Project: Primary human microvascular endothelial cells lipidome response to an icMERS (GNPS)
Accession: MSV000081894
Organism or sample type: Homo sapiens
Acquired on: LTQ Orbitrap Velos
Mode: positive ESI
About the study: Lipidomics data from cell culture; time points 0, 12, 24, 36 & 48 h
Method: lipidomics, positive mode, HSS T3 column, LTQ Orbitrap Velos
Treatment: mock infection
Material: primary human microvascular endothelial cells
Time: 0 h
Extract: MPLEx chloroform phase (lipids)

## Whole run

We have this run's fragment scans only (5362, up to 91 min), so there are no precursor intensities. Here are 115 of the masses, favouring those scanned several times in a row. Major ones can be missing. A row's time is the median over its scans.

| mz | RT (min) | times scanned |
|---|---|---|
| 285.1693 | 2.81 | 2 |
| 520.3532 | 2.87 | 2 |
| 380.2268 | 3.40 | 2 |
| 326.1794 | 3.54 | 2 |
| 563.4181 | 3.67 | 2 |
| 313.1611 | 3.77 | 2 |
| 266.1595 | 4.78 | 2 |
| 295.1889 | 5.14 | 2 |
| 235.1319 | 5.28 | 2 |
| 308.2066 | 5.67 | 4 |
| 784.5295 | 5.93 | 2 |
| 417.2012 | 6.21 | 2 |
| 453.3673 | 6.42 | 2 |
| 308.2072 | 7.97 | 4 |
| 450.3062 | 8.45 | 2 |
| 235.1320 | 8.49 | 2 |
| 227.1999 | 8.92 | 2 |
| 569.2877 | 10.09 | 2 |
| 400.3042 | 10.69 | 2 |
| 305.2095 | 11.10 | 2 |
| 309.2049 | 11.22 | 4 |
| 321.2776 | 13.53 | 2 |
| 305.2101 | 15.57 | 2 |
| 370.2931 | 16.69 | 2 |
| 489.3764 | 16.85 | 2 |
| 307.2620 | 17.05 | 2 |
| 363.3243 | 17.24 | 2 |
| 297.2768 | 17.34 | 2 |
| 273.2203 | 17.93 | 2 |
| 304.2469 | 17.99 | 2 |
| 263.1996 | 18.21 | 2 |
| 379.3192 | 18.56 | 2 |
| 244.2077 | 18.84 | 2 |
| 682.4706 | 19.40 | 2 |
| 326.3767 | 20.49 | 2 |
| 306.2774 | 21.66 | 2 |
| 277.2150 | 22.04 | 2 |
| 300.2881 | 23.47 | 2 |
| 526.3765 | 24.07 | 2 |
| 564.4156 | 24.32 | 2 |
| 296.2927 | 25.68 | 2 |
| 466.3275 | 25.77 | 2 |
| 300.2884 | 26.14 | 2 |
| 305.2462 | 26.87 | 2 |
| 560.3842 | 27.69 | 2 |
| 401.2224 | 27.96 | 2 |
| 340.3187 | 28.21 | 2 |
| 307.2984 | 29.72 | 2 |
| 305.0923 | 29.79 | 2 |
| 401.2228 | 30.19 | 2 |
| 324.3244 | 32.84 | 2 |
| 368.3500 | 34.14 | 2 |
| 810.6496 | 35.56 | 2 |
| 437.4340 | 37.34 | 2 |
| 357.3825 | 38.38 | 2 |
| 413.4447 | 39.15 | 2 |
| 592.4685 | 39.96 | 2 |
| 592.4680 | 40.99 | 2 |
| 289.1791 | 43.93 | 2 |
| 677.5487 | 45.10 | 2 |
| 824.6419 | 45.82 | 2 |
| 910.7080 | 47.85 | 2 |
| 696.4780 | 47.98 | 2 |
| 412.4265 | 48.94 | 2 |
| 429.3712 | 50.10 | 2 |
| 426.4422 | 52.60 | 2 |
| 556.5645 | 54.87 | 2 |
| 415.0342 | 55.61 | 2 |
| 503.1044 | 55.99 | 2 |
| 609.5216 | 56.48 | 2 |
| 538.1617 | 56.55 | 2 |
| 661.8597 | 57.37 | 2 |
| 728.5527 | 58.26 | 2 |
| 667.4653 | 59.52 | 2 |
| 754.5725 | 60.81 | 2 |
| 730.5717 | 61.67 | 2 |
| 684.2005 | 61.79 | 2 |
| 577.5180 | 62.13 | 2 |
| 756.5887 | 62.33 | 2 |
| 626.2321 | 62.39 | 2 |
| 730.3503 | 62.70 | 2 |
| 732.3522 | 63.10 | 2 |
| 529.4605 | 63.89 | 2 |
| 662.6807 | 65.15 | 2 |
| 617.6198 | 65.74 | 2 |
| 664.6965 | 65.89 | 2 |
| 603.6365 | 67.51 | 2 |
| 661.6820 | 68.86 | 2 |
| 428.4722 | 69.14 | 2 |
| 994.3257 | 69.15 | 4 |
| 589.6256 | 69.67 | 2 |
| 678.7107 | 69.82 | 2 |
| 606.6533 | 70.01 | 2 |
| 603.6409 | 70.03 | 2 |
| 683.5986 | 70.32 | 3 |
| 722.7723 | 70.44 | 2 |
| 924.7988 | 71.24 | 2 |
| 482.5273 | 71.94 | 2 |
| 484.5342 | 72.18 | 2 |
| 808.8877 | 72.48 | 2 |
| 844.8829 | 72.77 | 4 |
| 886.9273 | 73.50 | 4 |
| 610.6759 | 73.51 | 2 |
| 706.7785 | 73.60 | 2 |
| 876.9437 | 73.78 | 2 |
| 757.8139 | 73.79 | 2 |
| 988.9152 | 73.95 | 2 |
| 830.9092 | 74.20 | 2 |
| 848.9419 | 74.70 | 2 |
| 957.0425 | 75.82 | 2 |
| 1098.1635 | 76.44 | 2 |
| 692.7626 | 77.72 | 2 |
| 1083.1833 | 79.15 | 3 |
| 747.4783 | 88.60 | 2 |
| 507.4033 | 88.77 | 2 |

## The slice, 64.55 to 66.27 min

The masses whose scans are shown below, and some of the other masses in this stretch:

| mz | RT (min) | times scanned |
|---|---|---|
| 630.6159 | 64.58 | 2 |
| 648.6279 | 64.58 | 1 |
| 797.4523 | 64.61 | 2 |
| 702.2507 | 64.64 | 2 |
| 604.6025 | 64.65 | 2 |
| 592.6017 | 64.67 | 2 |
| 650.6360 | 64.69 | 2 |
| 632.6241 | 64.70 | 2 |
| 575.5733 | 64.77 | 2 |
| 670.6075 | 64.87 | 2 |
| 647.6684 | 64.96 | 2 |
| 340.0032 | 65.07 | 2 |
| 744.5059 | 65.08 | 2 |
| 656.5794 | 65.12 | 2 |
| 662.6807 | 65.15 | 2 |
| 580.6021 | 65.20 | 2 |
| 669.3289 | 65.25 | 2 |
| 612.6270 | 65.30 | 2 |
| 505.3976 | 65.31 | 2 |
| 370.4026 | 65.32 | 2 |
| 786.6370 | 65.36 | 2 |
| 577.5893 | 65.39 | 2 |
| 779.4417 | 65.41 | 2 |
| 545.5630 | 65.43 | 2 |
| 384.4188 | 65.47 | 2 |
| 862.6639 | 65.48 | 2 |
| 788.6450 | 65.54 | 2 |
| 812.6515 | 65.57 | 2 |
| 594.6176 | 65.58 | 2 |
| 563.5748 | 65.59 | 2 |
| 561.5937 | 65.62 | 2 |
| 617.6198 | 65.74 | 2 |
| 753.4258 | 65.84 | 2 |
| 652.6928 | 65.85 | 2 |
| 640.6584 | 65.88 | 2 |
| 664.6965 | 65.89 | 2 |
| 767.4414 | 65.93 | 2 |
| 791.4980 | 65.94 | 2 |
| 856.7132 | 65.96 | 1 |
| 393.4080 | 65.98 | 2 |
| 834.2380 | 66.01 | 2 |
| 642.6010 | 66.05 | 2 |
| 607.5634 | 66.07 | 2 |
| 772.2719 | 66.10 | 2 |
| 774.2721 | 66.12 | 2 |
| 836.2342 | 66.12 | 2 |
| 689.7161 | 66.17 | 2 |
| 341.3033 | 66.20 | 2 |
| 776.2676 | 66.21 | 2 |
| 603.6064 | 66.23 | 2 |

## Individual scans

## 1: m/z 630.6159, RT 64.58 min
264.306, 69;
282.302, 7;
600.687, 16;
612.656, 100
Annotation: Composition C42H80NO2+; not identified further. A better scan would help confirm this. Much of the strong signal is not assigned to this ion.

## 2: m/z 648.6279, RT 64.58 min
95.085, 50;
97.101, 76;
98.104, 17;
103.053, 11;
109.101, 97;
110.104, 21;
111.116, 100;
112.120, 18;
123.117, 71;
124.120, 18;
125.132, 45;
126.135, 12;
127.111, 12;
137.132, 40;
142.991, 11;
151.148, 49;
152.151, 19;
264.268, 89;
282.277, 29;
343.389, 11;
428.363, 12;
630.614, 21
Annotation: Cer 18:1;O2/24:1, C42H81NO3, [M+H]+; ceramide by its class-specific fragments.
Fragment ions:
630.614 C42H80NO2+ (H2O lost)
282.277 C18H36NO+
264.268 C18H34N+
151.148 C11H19+
137.132 C10H17+
127.111 C8H15O+
125.132 C9H17+
123.117 C9H15+
111.116 C8H15+
109.101 C8H13+
97.101 C7H13+
95.085 C7H11+

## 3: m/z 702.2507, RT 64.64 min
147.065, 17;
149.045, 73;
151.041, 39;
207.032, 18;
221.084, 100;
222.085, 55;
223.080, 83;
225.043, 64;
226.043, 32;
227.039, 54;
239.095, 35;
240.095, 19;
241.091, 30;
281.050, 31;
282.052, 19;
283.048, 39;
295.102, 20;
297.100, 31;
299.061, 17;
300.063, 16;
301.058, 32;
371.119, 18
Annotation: Formula: undetermined. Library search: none.

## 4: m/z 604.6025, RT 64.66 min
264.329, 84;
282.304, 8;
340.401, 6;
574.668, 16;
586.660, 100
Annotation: Ion formula probably C40H78NO2+. A better scan would help confirm this. Much of the strong signal is not assigned to this ion.

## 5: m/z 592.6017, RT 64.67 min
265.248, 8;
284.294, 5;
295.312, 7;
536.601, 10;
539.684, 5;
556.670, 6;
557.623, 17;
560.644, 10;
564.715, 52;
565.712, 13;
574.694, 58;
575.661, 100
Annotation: Likely inorganic or metal-containing ion. (p = 0.65)

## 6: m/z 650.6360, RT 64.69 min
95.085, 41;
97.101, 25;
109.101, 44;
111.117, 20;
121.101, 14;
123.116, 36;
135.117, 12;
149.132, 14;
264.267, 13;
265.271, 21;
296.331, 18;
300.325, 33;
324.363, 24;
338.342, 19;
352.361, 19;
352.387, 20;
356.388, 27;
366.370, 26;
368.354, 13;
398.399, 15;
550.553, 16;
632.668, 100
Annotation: Fragments with one fitting formula: 149.132 C11H17+, 135.117 C10H15+, 123.116 C9H15+, 121.101 C9H13+, 111.117 C8H15+, 109.101 C8H13+, 97.101 C7H13+, 95.085 C7H11+. Formula: undetermined. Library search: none.

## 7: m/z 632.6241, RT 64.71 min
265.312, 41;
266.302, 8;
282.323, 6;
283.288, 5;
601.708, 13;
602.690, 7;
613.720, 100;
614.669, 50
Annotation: Ion formula probably C42H80NO2+. The selected precursor is its M+2 isotope peak.

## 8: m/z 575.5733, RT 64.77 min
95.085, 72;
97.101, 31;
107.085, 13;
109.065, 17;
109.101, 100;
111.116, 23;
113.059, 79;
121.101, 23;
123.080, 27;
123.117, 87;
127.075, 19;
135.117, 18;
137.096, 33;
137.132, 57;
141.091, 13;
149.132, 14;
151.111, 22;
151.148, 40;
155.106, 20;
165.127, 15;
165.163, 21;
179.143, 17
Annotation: Ion formula probably C39H75O2+. (p = 0.56).
Fragment ions:
179.143 C12H19O+
165.163 C12H21+
165.127 C11H17O+
155.106 C9H15O2+
151.148 C11H19+
151.111 C10H15O+
149.132 C11H17+
141.091 C8H13O2+
137.132 C10H17+
137.096 C9H13O+
135.117 C10H15+
127.075 C7H11O2+
123.117 C9H15+
123.080 C8H11O+
121.101 C9H13+
113.059 C6H9O2+
111.116 C8H15+
109.101 C8H13+
109.065 C7H9O+
107.085 C8H11+
97.101 C7H13+
95.085 C7H11+

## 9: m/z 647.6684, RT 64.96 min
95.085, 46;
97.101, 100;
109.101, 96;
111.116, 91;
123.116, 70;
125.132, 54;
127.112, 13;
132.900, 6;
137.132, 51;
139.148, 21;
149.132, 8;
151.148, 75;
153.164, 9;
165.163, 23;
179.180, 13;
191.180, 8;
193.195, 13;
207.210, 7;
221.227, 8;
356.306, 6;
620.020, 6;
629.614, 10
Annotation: Formula candidates: C44H87O2+ 0.85. If right, neutral C44H86O2, [M+H]+. Assuming C44H87O2+: fragments: 221.227 C16H29+, 207.210 C15H27+, 193.195 C14H25+, 191.180 C14H23+, 179.180 C13H23+, 165.163 C12H21+, 153.164 C11H21+, 151.148 C11H19+, 149.132 C11H17+, 139.148 C10H19+, 137.132 C10H17+, 127.112 C8H15O+, 125.132 C9H17+, 123.116 C9H15+, 111.116 C8H15+, 109.101 C8H13+, 97.101 C7H13+, 95.085 C7H11+. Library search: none.

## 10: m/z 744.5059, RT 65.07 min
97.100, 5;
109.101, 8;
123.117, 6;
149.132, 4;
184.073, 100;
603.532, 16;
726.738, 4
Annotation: Fragments with one fitting formula: 123.117 C9H15+, 109.101 C8H13+. Formula: undetermined. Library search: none.

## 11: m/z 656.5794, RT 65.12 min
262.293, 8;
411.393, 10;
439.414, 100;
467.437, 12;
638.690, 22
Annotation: Ion formula probably C39H78NO6+.
Fragment ions:
439.414 C28H55O3+

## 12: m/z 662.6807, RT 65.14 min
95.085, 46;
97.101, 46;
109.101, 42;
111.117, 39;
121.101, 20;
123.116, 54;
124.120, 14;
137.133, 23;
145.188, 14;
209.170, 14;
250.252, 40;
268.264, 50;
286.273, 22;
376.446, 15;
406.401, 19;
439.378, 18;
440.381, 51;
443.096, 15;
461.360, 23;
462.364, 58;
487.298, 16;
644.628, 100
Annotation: Fragments with one fitting formula: 137.133 C10H17+, 123.116 C9H15+, 121.101 C9H13+, 111.117 C8H15+, 109.101 C8H13+, 97.101 C7H13+, 95.085 C7H11+. Formula: undetermined. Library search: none.

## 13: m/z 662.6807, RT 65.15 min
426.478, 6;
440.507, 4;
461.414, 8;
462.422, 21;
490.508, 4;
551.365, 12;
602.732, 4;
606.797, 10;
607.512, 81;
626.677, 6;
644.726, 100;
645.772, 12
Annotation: Likely inorganic or metal-containing ion. (p = 0.65)

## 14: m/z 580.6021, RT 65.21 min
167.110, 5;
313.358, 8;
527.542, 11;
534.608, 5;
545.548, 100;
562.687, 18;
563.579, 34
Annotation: Ion formula probably C38H78NO2+. A better scan would help confirm this.

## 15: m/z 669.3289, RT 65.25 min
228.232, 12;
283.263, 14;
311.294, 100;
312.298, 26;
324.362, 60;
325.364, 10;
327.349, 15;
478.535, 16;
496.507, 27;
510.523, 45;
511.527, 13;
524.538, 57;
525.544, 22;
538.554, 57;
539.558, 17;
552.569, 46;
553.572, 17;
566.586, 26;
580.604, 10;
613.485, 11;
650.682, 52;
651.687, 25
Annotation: Ion formula probably C34H55O9P2+. The call may need more than this one scan.

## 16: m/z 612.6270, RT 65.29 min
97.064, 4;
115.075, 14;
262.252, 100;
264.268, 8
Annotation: Formula candidates: C39H82NO3+ 0.83. Assuming C39H82NO3+: peaks explained: 264.268 C18H34N+, 262.252 C18H32N+, 115.075 C6H11O2+, 97.064 C6H9O+. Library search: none.

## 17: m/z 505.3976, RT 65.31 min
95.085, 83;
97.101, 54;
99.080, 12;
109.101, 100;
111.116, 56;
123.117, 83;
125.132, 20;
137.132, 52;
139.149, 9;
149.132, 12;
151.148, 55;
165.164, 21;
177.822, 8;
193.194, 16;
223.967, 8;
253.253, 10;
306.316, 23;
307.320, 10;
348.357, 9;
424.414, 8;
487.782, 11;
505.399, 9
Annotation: Formula candidates: C30H53N2O4+ 0.65. If right, neutral C30H52N2O4, [M+H]+. Assuming C30H53N2O4+: peaks explained: 306.316 C21H40N+, 253.253 C17H33O+, 193.194 C14H25+, 165.164 C12H21+, 151.148 C11H19+, 149.132 C11H17+, 139.149 C10H19+, 137.132 C10H17+, 125.132 C9H17+, 123.117 C9H15+, 111.116 C8H15+, 109.101 C8H13+, 99.080 C6H11O+, 97.101 C7H13+, 95.085 C7H11+. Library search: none.

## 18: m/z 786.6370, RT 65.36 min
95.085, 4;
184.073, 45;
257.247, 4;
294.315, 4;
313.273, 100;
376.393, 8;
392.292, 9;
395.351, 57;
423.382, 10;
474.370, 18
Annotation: A weak lead: PE O-40:2, C45H88NO7P, [M+H]+. (p = 0.54).
Fragment ions:
474.370 C26H53NO4P+
423.382 C27H51O3+
395.351 C25H47O3+
376.393 C26H50N+
313.273 C19H37O3+
294.315 C20H40N+
257.247 C16H33O2+
184.073 C5H15NO4P+
95.085 C7H11+

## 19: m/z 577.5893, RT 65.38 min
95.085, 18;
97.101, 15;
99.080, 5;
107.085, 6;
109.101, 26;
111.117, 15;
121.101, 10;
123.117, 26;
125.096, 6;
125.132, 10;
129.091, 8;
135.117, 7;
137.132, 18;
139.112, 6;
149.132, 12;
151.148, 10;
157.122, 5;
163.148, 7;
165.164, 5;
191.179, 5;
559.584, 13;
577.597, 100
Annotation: Formula candidates: C39H77O2+ 0.82. If right, neutral C39H76O2, [M+H]+. Assuming C39H77O2+: fragments: 191.179 C14H23+, 165.164 C12H21+, 163.148 C12H19+, 157.122 C9H17O2+, 151.148 C11H19+, 149.132 C11H17+, 139.112 C9H15O+, 137.132 C10H17+, 135.117 C10H15+, 129.091 C7H13O2+, 125.132 C9H17+, 125.096 C8H13O+, 123.117 C9H15+, 121.101 C9H13+, 111.117 C8H15+, 109.101 C8H13+, 107.085 C8H11+, 99.080 C6H11O+, 97.101 C7H13+, 95.085 C7H11+. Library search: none.

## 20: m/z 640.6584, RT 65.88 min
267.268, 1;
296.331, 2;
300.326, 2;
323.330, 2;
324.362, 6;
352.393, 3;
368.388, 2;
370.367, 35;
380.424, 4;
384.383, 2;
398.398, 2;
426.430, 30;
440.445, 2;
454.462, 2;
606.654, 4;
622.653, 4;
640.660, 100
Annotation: Ion formula probably C41H86NO3+. (p = 0.81).
Fragment ions:
640.660 C41H86NO3+ (precursor)
454.462 C29H60NO2+ (C12H26O lost)
440.445 C28H58NO2+
426.430 C27H56NO2+
398.398 C25H52NO2+
384.383 C24H50NO2+
380.424 C26H54N+
370.367 C23H48NO2+
368.388 C24H50NO+
352.393 C24H50N+
324.362 C22H46N+
323.330 C22H43O+
300.326 C19H42NO+
296.331 C20H42N+
267.268 C18H35O+

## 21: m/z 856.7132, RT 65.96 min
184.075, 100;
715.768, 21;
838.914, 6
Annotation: Ion C50H99NO7P+, likely [M+H]+ of C50H98NO7P; structure open. (p = 0.82). Class: Glycerophospholipids.
Fragment ions:
184.075 C12H10NO+

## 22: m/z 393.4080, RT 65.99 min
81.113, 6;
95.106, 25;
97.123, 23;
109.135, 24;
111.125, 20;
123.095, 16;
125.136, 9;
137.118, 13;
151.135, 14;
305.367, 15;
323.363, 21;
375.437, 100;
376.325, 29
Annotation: Composition C27H53O+; not identified further. A better scan would help confirm this. Much of the strong signal is not assigned to this ion.

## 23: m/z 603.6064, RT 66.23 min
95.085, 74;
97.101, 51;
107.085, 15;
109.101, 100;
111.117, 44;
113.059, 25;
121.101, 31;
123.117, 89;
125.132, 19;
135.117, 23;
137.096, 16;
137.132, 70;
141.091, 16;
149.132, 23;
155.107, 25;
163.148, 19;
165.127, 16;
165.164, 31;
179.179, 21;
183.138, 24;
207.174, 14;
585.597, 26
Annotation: Precursor ion composition C41H79O2+; no structure assigned.
Fragment ions:
585.597 C41H77O+ (H2O lost)
207.174 C14H23O+
183.138 C11H19O2+
179.179 C13H23+
165.164 C12H21+
165.127 C11H17O+
163.148 C12H19+
155.107 C9H15O2+
149.132 C11H17+
141.091 C8H13O2+
137.132 C10H17+
137.096 C9H13O+
135.117 C10H15+
125.132 C9H17+
123.117 C9H15+
121.101 C9H13+
113.059 C6H9O2+
111.117 C8H15+
109.101 C8H13+
107.085 C8H11+
97.101 C7H13+
95.085 C7H11+

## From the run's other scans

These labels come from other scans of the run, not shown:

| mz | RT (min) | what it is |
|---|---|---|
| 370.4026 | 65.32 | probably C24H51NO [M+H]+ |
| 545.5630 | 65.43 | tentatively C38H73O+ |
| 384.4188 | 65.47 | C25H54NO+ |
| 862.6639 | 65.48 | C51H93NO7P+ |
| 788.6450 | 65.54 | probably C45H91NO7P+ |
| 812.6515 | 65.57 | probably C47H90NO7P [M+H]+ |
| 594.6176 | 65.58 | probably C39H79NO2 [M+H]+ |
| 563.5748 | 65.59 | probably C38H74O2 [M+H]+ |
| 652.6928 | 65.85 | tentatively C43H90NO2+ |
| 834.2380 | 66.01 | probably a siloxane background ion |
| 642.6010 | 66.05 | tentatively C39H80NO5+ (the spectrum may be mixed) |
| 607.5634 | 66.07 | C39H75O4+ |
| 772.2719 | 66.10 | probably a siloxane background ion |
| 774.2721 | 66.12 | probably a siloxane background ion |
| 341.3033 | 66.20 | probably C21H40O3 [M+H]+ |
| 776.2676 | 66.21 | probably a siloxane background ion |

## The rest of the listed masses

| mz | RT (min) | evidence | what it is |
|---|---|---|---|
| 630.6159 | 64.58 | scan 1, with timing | probably [M+H-H2O]+ of the molecule that gives 648.6279 (Cer 18:1;O2/24:1) |
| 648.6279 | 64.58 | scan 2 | Cer 18:1;O2/24:1, C42H81NO3 [M+H]+ |
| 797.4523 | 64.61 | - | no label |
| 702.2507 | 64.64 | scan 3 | no label |
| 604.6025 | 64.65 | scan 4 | tentatively C40H78NO2+ (the spectrum may be mixed) |
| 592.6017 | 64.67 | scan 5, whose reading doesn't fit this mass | no label |
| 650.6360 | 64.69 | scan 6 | no label |
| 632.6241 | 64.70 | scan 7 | perhaps an isotope peak of C42H80NO2+ |
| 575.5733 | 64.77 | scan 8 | tentatively C39H75O2+ |
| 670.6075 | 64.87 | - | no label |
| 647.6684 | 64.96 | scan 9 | no label |
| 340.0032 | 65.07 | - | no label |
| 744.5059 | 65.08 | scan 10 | no label |
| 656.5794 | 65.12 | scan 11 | tentatively C39H78NO6+ |
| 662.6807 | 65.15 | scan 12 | no label |
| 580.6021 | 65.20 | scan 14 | tentatively C38H78NO2+ |
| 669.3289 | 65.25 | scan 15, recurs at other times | tentatively C34H55O9P2+ (perhaps background, or a peak's tail) |
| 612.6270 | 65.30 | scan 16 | no label |
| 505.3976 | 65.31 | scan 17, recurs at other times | no label (perhaps background, or a peak's tail) |
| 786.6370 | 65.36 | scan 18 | tentatively PE O-40:2, C45H88NO7P [M+H]+ |
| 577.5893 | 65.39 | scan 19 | no label |
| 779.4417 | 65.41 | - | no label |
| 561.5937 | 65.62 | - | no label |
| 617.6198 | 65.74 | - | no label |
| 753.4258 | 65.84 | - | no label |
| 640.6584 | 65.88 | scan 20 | tentatively C41H86NO3+ |
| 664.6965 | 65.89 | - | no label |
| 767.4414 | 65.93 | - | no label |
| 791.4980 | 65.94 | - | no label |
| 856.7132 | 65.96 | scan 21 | probably C50H98NO7P [M+H]+ |
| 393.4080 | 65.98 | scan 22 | probably C27H53O+ (the spectrum may be mixed) |
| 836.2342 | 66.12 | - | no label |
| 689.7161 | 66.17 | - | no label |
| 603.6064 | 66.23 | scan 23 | C41H79O2+ |

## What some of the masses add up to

- At 64.58 min, 2 masses probably come from one molecule, Cer 18:1;O2/24:1 (C42H81NO3): 648.6279 [M+H]+ and 630.6159 [M+H-H2O]+.